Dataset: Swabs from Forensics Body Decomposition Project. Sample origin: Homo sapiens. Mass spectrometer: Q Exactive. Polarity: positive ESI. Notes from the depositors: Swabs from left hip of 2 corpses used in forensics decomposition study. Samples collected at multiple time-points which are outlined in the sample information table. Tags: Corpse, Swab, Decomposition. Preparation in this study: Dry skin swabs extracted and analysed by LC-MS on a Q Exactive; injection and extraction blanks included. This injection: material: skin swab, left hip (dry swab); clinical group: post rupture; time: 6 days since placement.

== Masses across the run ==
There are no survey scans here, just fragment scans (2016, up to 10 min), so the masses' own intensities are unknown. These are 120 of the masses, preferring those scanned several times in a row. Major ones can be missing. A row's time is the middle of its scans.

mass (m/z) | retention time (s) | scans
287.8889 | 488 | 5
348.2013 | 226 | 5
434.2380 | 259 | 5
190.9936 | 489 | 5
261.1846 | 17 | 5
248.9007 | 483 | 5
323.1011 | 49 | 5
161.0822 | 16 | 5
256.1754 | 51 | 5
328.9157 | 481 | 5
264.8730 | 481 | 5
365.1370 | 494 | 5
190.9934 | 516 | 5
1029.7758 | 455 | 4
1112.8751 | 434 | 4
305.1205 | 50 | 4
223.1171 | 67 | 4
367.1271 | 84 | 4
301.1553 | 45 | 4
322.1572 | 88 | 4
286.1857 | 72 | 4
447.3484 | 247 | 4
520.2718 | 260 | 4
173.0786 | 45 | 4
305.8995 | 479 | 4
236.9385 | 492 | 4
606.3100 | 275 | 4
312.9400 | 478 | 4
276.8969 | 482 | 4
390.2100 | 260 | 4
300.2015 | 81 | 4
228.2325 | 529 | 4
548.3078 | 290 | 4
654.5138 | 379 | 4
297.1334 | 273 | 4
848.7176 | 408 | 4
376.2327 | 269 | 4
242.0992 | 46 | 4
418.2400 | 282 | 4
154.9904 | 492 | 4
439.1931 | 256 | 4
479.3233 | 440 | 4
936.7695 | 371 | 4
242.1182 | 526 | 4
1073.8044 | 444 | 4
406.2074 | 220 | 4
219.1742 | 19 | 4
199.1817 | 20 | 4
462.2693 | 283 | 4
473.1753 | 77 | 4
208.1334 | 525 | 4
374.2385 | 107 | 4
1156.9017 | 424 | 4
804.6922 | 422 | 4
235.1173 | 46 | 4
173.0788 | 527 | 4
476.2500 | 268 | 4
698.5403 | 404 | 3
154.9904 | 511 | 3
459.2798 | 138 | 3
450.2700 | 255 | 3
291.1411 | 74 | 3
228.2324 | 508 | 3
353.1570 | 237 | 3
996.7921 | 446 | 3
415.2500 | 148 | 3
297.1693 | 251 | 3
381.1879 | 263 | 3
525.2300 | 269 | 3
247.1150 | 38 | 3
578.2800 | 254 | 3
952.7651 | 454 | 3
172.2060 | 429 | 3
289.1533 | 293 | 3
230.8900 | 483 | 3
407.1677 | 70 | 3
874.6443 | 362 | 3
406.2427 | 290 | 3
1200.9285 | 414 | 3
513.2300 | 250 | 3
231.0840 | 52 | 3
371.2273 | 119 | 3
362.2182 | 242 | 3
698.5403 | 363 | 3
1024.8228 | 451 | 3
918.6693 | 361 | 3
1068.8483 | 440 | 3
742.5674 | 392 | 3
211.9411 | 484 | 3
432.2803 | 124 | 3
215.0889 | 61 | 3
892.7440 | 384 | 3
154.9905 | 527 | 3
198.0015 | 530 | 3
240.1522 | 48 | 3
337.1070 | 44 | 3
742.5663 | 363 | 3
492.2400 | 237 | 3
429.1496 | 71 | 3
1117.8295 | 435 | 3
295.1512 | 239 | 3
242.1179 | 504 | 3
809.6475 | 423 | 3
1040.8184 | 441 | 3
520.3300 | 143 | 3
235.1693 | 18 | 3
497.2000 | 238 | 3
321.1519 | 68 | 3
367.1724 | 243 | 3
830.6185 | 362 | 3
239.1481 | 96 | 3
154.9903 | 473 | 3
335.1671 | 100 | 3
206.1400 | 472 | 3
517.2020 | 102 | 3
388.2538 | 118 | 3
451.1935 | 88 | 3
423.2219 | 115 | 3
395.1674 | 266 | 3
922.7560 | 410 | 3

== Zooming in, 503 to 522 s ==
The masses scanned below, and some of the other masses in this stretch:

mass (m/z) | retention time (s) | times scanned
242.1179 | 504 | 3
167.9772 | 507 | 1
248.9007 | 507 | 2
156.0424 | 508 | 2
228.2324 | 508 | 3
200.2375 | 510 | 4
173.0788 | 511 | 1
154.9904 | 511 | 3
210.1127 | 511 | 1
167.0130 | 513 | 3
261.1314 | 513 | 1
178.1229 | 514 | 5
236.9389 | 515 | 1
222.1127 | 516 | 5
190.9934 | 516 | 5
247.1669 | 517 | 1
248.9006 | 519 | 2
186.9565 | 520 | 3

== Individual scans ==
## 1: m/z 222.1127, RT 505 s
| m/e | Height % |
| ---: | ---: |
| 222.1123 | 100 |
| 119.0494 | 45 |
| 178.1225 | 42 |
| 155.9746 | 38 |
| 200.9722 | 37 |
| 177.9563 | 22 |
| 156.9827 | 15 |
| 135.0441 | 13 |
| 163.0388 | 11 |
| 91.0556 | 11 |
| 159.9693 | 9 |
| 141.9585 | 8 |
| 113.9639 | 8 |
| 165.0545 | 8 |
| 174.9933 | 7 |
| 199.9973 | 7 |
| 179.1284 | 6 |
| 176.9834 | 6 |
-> The ion is C12H16NO3+.

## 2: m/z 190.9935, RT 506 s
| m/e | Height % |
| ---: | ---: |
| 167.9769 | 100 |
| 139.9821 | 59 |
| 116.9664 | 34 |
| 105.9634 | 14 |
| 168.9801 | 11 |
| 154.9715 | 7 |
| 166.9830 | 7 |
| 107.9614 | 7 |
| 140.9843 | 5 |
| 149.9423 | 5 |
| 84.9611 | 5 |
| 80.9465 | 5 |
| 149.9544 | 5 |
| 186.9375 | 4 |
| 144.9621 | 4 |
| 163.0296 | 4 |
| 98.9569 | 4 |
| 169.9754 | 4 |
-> Likely inorganic or metal-containing ion.

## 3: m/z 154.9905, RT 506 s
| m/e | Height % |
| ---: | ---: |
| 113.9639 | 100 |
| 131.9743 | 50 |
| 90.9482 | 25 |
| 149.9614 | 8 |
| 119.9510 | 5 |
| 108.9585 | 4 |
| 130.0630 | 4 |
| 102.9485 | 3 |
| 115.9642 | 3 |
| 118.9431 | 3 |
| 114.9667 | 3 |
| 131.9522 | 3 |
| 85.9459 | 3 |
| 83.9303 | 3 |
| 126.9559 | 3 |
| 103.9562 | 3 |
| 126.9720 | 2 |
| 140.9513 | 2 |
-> Likely inorganic or metal-containing ion.

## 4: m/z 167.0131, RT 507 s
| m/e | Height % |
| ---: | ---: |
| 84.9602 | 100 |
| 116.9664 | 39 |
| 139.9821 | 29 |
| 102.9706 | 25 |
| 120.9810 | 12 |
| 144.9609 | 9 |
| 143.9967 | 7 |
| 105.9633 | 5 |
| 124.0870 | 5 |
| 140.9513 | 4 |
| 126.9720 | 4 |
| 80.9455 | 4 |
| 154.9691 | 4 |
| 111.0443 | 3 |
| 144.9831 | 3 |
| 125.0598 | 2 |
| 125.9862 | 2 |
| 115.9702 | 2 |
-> Likely inorganic or metal-containing ion.

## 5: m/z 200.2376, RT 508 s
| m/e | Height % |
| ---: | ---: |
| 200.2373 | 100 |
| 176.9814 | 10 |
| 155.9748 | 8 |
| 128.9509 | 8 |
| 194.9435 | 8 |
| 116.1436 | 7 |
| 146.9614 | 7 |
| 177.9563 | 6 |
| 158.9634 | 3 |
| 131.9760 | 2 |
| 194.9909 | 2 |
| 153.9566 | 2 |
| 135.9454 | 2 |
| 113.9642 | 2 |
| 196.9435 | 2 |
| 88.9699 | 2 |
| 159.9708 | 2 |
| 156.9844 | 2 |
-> Likely inorganic or metal-containing ion.

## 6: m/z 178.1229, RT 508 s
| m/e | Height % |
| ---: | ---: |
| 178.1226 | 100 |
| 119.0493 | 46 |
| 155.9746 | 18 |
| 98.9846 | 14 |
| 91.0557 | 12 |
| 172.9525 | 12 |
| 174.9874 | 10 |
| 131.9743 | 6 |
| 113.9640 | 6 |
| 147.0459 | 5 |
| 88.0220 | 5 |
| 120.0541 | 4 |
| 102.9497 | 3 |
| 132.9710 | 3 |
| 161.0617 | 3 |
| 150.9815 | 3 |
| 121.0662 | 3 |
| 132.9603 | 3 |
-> The ion is C11H16NO+.

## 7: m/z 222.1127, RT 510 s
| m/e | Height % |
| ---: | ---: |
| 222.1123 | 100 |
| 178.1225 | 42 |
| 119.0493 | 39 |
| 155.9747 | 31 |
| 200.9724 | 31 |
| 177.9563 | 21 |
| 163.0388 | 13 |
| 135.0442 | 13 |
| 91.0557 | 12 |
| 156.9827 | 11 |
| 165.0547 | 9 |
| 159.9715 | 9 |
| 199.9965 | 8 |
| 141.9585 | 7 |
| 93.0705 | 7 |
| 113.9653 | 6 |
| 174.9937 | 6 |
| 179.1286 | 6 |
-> The ion is C12H16NO3+.

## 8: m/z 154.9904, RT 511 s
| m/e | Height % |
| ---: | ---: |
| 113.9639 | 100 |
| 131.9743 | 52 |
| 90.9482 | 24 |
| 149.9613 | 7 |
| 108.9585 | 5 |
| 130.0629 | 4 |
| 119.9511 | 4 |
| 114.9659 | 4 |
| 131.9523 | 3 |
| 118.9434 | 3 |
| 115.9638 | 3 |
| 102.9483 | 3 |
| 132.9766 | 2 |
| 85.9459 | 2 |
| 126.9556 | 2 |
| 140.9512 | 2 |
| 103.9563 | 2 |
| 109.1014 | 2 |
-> Likely inorganic or metal-containing ion.

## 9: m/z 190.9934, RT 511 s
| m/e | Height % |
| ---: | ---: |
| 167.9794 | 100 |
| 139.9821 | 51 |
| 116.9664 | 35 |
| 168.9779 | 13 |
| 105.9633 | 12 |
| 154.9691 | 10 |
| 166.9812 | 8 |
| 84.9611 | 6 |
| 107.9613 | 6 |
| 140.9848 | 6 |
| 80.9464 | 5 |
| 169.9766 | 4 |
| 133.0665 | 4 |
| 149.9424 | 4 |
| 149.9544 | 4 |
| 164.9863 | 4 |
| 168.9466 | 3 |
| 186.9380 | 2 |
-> Likely inorganic or metal-containing ion.

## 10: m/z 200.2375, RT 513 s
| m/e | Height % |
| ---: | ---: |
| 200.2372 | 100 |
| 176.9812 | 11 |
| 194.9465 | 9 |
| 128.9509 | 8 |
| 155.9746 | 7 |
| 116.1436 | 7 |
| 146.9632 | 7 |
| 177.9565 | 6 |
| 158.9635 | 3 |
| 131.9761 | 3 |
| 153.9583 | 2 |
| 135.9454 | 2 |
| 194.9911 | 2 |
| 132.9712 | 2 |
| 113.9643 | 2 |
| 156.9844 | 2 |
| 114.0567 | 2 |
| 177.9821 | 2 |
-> Likely inorganic or metal-containing ion.

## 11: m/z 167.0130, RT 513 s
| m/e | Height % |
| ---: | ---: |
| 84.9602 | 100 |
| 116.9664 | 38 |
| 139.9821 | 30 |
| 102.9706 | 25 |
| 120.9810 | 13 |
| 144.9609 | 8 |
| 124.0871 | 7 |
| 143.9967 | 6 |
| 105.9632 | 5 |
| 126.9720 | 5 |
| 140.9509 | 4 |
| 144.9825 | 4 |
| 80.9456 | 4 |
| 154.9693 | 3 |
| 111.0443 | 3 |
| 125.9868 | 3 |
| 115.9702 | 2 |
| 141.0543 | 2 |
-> Likely inorganic or metal-containing ion.

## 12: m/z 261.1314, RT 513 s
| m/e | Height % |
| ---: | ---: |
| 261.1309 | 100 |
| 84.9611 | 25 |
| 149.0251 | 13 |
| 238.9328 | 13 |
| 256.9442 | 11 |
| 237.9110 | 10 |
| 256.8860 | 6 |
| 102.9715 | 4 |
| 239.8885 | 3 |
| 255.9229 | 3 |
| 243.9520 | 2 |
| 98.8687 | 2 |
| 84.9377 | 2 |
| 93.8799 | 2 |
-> The ion is C10H22NaO6+. Another ion of the same compound would help confirm this.

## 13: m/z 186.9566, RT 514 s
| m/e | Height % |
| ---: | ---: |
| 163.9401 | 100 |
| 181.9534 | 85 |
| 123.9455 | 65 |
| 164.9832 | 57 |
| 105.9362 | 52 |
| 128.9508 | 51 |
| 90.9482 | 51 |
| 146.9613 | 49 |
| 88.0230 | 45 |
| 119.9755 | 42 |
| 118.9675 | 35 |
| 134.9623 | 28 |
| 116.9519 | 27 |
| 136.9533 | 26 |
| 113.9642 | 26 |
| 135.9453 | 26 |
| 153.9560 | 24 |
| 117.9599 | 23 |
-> Likely inorganic or metal-containing ion.

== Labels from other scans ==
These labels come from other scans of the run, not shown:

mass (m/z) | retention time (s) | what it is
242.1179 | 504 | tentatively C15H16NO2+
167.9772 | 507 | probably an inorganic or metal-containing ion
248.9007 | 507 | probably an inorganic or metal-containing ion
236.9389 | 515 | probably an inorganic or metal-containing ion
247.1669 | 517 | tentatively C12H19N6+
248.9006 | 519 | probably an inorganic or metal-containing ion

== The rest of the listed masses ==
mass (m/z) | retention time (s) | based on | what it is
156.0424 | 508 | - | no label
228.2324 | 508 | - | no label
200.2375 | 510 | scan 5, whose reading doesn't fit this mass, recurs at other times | no label (perhaps background, or a peak's tail)
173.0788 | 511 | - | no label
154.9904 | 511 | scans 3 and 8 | probably an inorganic or metal-containing ion
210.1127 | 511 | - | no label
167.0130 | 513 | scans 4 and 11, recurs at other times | probably an inorganic or metal-containing ion (perhaps background, or a peak's tail)
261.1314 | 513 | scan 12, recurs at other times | probably C10H22NaO6+ (perhaps background, or a peak's tail)
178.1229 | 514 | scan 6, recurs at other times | probably C11H16NO+ (perhaps background, or a peak's tail)
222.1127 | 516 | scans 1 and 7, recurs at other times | probably C12H16NO3+ (perhaps background, or a peak's tail)
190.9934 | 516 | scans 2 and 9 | probably an inorganic or metal-containing ion
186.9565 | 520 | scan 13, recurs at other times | probably an inorganic or metal-containing ion (perhaps background, or a peak's tail)